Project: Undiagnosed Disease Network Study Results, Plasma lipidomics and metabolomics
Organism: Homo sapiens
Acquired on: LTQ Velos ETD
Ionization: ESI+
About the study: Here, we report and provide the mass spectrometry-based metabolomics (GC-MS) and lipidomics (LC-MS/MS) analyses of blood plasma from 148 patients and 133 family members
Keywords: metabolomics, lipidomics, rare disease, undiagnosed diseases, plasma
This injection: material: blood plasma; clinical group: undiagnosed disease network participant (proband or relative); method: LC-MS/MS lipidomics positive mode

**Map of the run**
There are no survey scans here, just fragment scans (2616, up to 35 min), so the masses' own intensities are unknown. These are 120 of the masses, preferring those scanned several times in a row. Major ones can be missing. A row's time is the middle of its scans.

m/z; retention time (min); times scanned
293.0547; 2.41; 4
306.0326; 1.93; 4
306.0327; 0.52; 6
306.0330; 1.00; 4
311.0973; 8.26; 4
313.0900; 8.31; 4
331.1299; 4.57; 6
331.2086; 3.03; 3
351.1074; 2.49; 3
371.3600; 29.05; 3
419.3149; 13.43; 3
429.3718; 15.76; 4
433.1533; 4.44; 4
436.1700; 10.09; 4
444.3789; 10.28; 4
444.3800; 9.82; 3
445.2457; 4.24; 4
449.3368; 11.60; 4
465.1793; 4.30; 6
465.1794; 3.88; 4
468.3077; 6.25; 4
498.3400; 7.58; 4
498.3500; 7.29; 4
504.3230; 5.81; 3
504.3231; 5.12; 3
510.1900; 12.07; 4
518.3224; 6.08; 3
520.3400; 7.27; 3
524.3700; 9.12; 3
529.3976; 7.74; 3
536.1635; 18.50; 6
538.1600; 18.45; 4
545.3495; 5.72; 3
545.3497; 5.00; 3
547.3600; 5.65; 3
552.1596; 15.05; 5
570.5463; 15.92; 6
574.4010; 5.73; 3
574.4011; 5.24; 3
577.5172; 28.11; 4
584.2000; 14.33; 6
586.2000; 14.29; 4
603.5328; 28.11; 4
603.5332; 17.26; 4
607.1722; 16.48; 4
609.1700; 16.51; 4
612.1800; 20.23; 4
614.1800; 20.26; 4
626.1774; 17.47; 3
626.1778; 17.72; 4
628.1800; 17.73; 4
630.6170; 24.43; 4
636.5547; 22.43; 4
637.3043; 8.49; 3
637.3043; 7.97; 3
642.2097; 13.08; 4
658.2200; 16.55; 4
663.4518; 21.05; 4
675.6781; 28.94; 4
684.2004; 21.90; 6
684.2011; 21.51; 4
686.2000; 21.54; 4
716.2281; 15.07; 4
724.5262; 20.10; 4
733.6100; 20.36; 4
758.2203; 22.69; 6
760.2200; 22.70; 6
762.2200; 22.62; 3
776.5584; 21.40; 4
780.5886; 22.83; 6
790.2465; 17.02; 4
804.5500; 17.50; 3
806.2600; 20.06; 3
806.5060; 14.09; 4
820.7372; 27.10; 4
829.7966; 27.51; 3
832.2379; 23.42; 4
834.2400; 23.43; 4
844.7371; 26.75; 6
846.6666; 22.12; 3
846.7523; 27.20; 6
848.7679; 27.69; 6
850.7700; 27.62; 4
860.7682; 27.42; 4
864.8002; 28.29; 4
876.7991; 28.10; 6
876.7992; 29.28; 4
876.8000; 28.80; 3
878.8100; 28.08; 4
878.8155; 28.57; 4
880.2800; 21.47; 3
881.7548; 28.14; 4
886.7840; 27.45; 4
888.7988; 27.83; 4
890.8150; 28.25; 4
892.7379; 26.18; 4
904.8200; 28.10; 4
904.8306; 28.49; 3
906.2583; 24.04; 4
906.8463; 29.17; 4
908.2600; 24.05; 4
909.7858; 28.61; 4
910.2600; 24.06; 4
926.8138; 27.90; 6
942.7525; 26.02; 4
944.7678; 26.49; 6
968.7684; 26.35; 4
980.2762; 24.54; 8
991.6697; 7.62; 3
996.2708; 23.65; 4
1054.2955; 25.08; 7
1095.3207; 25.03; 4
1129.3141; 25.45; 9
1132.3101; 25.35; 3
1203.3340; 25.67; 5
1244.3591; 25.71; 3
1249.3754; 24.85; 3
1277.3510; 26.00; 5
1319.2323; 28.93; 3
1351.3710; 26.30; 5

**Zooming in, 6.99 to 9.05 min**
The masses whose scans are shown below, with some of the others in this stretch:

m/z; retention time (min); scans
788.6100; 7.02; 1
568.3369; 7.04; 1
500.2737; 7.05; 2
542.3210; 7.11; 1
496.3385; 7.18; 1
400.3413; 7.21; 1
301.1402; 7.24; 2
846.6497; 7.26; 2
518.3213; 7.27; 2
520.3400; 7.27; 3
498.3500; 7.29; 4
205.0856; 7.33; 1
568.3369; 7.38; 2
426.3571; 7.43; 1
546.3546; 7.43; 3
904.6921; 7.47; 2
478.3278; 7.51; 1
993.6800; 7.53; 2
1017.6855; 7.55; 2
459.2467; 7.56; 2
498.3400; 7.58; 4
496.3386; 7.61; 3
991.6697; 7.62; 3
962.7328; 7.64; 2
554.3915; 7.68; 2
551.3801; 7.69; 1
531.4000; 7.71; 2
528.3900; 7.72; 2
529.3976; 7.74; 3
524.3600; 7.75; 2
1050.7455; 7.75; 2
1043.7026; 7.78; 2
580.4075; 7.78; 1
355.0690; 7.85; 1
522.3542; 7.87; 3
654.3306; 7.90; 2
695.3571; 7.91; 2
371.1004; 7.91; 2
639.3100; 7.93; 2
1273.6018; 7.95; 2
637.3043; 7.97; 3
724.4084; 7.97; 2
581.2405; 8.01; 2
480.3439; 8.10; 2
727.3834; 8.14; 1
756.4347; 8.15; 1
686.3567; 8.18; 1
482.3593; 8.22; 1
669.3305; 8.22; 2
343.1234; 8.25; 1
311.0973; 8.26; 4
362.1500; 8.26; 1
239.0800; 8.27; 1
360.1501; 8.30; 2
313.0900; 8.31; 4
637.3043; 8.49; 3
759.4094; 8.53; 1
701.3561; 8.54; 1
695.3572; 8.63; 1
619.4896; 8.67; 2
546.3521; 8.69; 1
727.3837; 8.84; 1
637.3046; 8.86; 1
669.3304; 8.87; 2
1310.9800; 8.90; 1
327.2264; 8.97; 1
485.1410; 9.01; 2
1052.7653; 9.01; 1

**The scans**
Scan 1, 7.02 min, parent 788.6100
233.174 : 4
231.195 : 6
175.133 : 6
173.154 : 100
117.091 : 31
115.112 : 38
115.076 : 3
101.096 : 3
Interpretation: Likely formula C40H82O13 ([M+NH4]+, ion C40H86NO13+).
Chance of each structure for C40H82O13 [M+NH4]+:
  CCCCOCC(C)OCC(C)OCC(C)OCC(C)OCC(C)OCC(C)OCC(C)OCC(C)OCC(C)OCC(C)OCC(C)OCC(C)O: 49%
  CCCCOC(C)COC(C)COC(C)COC(C)COC(C)COC(C)COC(C)COC(C)COC(C)COC(C)COC(C)COC(C)CO: 15%
  other: 36%
Peak formulas, by exact mass:
  231.195: C13H27O3+
  175.133: C9H19O3+
  173.154: C10H21O2+
  117.091: C6H13O2+
  115.112: C7H15O+

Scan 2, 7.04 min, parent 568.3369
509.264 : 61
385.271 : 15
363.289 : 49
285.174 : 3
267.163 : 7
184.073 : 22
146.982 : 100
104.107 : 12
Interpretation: Likely formula C28H52NO7P ([M+Na]+, ion C28H52NNaO7P+). Likely class: Glycerophospholipids.
Peak formulas, by exact mass:
  509.264: C25H43NaO7P+ (C3H9N lost)
  363.289: C23H39O3+
  146.982: C2H5NaO4P+
  104.107: C5H14NO+

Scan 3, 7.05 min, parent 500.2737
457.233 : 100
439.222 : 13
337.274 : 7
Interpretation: Tentatively the lipid LPE 18:2 (C23H44NO7P, [M+Na]+).
Peak formulas, by exact mass:
  457.233: C21H39NaO7P+ (C2H5N lost)
  439.222: C21H37NaO6P+ (C2H7NO lost)
  337.274: C21H37O3+ (C2H7NNaO4P lost)

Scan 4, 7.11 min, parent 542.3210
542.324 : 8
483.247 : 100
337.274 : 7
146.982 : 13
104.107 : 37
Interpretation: Likely formula C26H50NO7P ([M+Na]+, ion C26H50NNaO7P+). Likely class: Glycerophospholipids.
Peak formulas, by exact mass:
  542.324: precursor
  483.247: C23H41NaO7P+ (C3H9N lost)
  337.274: C21H37O3+
  146.982: C2H5NaO4P+
  104.107: C5H14NO+

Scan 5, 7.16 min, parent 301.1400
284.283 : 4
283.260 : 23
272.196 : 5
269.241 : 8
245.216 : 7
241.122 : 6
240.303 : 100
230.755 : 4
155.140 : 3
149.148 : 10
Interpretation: The ion is C16H22NaO4+. Another ion of the same compound would help confirm this. Much of the strong signal is not assigned to this ion.

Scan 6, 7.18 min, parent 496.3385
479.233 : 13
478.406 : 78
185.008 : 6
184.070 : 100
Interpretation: The ion is C24H51NO7P+.

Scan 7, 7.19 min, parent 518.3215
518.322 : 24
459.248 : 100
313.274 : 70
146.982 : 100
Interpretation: Tentatively the lipid LPC 16:0 (C24H50NO7P, [M+Na]+).
Peak formulas, by exact mass:
  518.322: precursor
  459.248: C21H41NaO7P+ (C3H9N lost)
  313.274: C19H37O3+
  146.982: C2H5NaO4P+

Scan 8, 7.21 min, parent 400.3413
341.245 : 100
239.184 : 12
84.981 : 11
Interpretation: The ion is C23H46NO4+. Much of the strong signal is not assigned to this ion.

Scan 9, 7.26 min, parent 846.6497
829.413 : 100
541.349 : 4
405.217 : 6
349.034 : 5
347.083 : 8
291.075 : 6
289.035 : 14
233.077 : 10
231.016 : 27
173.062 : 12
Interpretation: Best ion formula, uncertain: C43H92NO14+. This scan alone may not settle the call. Much of the strong signal is not assigned to this ion.

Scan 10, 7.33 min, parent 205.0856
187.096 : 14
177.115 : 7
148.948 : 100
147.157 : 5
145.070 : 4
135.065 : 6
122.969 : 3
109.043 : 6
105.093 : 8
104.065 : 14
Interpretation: Best ion formula, uncertain: C12H13O3+. This scan alone may not settle the call. Much of the strong signal is not assigned to this ion.

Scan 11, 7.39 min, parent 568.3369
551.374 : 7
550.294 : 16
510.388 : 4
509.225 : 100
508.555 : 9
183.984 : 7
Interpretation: Best ion formula, uncertain: C28H52NNaO7P+. This scan alone may not settle the call. Much of the strong signal is not assigned to this ion.

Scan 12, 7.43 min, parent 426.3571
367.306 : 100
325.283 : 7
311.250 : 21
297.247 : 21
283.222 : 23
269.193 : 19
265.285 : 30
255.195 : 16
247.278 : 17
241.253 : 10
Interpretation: Best ion formula, uncertain: C25H48NO4+.

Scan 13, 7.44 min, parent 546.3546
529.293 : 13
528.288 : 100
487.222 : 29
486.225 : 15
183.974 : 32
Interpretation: The ion is C28H53NO7P+. This scan alone may not settle the call. Much of the strong signal is not assigned to this ion.

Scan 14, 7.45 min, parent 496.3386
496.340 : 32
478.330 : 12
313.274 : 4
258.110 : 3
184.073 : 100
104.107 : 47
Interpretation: LPC 16:0, C24H50NO7P, [M+H]+; lysophosphatidylcholine by its class-specific fragments.
Peak formulas, by exact mass:
  496.340: precursor
  478.330: C24H49NO6P+ (H2O lost)
  313.274: C19H37O3+ (C5H14NO4P lost)
  184.073: C5H15NO4P+
  104.107: C5H14NO+

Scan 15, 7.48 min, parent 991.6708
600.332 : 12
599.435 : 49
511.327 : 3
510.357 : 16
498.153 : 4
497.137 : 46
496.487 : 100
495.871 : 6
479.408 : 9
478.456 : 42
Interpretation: Comes out with scan 14, and the two masses fit one molecule, C24H50NO7P, as [M+H]+ there and [2M+H]+ here. So this ion is probably C48H101N2O14P2+.
Peak formulas, by exact mass:
  599.435: C30H63O11+
  510.357: C32H48NO4+
  496.487: C35H62N+
  479.408: C30H55O4+

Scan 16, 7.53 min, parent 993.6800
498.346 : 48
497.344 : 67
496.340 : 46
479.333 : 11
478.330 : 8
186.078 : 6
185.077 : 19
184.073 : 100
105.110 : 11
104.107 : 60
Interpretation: Best ion formula, uncertain: C48H101N2O14P2+. The selected precursor is its M+2 isotope peak.

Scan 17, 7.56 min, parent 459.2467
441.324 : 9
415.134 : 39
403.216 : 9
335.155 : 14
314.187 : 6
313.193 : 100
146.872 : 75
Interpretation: Best ion formula, uncertain: C21H41NaO7P+. This scan alone may not settle the call.

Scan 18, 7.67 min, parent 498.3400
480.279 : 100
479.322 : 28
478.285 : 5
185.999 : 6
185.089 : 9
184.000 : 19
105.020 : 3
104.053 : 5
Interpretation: Best ion formula, uncertain: C27H48NO7+. This scan alone may not settle the call. Much of the strong signal is not assigned to this ion.

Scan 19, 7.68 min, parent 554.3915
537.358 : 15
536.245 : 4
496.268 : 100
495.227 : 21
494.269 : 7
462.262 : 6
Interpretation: Best ion formula, uncertain: C26H57N3O7P+. This scan alone may not settle the call. Much of the strong signal is not assigned to this ion.

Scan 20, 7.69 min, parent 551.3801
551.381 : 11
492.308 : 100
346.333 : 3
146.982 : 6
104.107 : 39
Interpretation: Mass differences fit C3H9N to 492.308. Low-mass fragments fit 104.107 C5H14NO+. No confident formula. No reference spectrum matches.

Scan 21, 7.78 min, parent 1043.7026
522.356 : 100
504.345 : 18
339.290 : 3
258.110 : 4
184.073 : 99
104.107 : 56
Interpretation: The ion is C52H105N2O14P2+.
Peak formulas, by exact mass:
  184.073: C5H15NO4P+
  104.107: C5H14NO+

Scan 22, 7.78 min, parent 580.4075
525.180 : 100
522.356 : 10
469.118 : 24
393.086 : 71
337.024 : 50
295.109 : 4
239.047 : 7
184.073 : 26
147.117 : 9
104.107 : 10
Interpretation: Best ion formula, uncertain: C28H59N3O7P+. This scan alone may not settle the call. Much of the strong signal is not assigned to this ion.

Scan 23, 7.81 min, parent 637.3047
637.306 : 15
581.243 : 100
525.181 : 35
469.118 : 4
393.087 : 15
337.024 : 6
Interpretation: Best ion formula, uncertain: C33H51O8P2+. Another ion of the same compound would help confirm this.
Peak formulas, by exact mass:
  637.306: precursor
  581.243: C29H43O8P2+ (C4H8 lost)
  525.181: C25H35O8P2+ (C8H16 lost)
  393.087: C15H23O8P2+
  337.024: C11H15O8P2+

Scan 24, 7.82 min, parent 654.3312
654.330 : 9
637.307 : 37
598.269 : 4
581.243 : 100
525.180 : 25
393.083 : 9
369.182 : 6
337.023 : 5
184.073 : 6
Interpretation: Best ion formula, uncertain: C33H54NO8P2+.
Chance of each structure for C33H50O8P2 [M+NH4]+:
  CC(C)(C)c1ccc(OP2(=O)OCC3(CO2)COP(=O)(Oc2ccc(C(C)(C)C)cc2C(C)(C)C)OC3)c(C(C)(C)C)c1: 33%
  other: 67%
Peak formulas, by exact mass:
  654.330: precursor
  637.307: C33H51O8P2+ (NH3 lost)
  598.269: C29H46NO8P2+ (C4H8 lost)
  581.243: C29H43O8P2+ (C4H11N lost)
  525.180: C25H35O8P2+ (C8H19N lost)
  369.182: C19H30O5P+
  337.023: C11H15O8P2+
  184.073: C5H15NO4P+

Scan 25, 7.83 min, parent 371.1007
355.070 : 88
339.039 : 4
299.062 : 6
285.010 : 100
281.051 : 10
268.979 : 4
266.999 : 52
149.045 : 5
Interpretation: Reads as siloxane background ion. This scan alone may not settle the call.

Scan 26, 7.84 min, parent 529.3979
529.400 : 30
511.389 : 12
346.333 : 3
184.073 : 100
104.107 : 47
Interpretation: Mass differences fit H2O to 511.389. Formula candidates: C32H53N2O4+ 0.82. If right, neutral C32H52N2O4, [M+H]+. If C32H53N2O4+: fragments: 511.389 C32H51N2O3+, 104.107 C5H14NO+. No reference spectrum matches.

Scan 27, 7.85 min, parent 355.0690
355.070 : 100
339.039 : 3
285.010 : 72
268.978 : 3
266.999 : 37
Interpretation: Reads as siloxane background ion.

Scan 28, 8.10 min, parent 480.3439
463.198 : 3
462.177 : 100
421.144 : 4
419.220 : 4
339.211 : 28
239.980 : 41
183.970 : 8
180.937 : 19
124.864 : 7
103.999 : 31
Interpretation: The ion is C24H51NO6P+. This scan alone may not settle the call.

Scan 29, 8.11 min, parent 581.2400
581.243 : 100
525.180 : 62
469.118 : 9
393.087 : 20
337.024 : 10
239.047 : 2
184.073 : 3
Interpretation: Formula candidates: C23H42NaO15+ 0.27. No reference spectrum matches.

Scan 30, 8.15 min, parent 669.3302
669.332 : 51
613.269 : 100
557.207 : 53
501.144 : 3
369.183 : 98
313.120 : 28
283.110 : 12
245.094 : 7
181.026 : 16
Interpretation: Mass differences fit C4H8 to 613.269. Formula candidates: C34H55O9P2+ 0.17. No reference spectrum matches.

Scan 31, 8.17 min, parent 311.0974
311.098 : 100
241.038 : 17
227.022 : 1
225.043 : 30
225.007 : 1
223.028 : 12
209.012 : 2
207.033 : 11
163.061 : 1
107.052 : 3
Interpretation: Reads as siloxane background ion.

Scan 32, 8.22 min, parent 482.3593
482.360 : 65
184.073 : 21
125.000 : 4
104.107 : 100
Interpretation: Probably LPC O-16:0, C24H52NO6P, as [M+H]+.
Peak formulas, by exact mass:
  482.360: precursor
  184.073: C5H15NO4P+
  104.107: C5H14NO+

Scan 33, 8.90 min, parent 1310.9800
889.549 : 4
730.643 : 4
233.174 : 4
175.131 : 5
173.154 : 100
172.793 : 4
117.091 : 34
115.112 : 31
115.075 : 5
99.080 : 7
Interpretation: Low-mass fragments fit 173.154 C10H21O2+, 117.091 C6H13O2+, 115.112 C7H15O+, 115.075 C6H11O2+, 99.080 C6H11O+. No confident formula. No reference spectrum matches.

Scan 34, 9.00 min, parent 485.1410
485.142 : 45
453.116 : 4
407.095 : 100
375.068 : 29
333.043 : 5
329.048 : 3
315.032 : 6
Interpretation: Mass differences fit C6H6 to 407.095. Formula candidates: C21H29N2O7S2+ 0.10. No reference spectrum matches.

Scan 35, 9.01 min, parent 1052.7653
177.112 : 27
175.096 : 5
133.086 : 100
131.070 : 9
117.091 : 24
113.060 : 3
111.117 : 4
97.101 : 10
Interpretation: Likely formula C52H106O19 ([M+NH4]+, ion C52H110NO19+).
Chance of each structure for C52H106O19 [M+NH4]+:
  CCCCCCCCCCCCCCCCOCCOCCOCCOCCOCCOCCOCCOCCOCCOCCOCCOCCOCCOCCOCCOCCOCCOCCO: 45%
  other: 55%
Peak formulas, by exact mass:
  177.112: C8H17O4+
  175.096: C8H15O4+
  133.086: C6H13O3+
  131.070: C6H11O3+
  117.091: C6H13O2+
  111.117: C8H15+
  97.101: C7H13+

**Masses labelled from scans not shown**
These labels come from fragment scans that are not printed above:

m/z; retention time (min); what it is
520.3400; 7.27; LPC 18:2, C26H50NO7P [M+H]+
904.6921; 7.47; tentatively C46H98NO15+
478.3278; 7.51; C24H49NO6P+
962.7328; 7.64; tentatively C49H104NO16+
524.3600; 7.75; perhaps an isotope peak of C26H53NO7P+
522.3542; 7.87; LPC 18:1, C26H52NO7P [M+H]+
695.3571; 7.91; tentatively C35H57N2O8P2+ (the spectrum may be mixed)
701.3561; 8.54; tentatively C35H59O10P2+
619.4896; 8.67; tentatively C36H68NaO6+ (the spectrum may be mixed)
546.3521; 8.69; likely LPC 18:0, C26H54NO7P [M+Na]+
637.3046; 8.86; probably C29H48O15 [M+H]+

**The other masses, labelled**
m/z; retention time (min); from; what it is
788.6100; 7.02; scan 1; probably C40H82O13 [M+NH4]+
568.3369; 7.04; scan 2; probably C28H52NO7P [M+Na]+
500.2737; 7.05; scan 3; tentatively LPE 18:2, C23H44NO7P [M+Na]+
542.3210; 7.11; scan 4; probably C26H50NO7P [M+Na]+
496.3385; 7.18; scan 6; probably C24H51NO7P+
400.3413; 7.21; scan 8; probably C23H46NO4+ (the spectrum may be mixed)
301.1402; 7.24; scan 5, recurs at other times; probably C16H22NaO4+ (the spectrum may be mixed) (perhaps background, or a peak's tail)
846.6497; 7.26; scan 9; tentatively C43H92NO14+ (the spectrum may be mixed)
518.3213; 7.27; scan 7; tentatively LPC 16:0, C24H50NO7P [M+Na]+
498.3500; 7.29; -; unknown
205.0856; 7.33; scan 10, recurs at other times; tentatively C12H13O3+ (the spectrum may be mixed) (perhaps background, or a peak's tail)
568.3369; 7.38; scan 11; tentatively C28H52NNaO7P+ (the spectrum may be mixed)
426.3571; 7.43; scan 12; tentatively C25H48NO4+
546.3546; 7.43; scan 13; probably C28H53NO7P+ (the spectrum may be mixed)
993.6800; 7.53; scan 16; perhaps an isotope peak of C48H101N2O14P2+
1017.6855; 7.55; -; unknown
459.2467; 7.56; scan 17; tentatively C21H41NaO7P+
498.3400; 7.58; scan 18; tentatively C27H48NO7+ (the spectrum may be mixed)
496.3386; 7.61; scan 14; LPC 16:0, C24H50NO7P [M+H]+
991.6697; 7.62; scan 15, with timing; probably [2M+H]+ of the molecule that gives 496.3386 (LPC 16:0)
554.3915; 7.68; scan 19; tentatively C26H57N3O7P+ (the spectrum may be mixed)
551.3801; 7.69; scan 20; unknown
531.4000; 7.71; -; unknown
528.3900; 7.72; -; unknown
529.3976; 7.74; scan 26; unknown
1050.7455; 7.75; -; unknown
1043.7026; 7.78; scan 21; C52H105N2O14P2+
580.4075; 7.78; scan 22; tentatively C28H59N3O7P+ (the spectrum may be mixed)
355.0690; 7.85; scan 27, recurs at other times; probably a siloxane background ion (perhaps background, or a peak's tail)
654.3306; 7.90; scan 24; tentatively C33H54NO8P2+
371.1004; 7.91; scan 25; probably a siloxane background ion
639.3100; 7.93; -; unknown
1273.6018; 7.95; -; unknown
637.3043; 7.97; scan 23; tentatively C33H51O8P2+
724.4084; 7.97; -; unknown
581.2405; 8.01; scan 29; unknown
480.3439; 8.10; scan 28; probably C24H51NO6P+
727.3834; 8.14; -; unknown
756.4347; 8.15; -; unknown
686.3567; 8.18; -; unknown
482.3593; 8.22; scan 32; likely LPC O-16:0, C24H52NO6P [M+H]+
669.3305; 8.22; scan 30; unknown
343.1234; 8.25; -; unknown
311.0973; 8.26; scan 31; probably a siloxane background ion
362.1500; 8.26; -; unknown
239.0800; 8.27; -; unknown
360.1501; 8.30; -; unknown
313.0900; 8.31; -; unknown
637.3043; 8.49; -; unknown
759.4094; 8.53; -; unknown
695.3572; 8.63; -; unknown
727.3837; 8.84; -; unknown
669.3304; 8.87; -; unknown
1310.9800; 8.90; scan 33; unknown
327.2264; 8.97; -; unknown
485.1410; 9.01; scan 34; unknown
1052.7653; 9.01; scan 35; probably C52H106O19 [M+NH4]+

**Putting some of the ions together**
- At 7.61 min, 2 masses probably come from one molecule, LPC 16:0 (C24H50NO7P): 496.3386 [M+H]+ and 991.6697 [2M+H]+.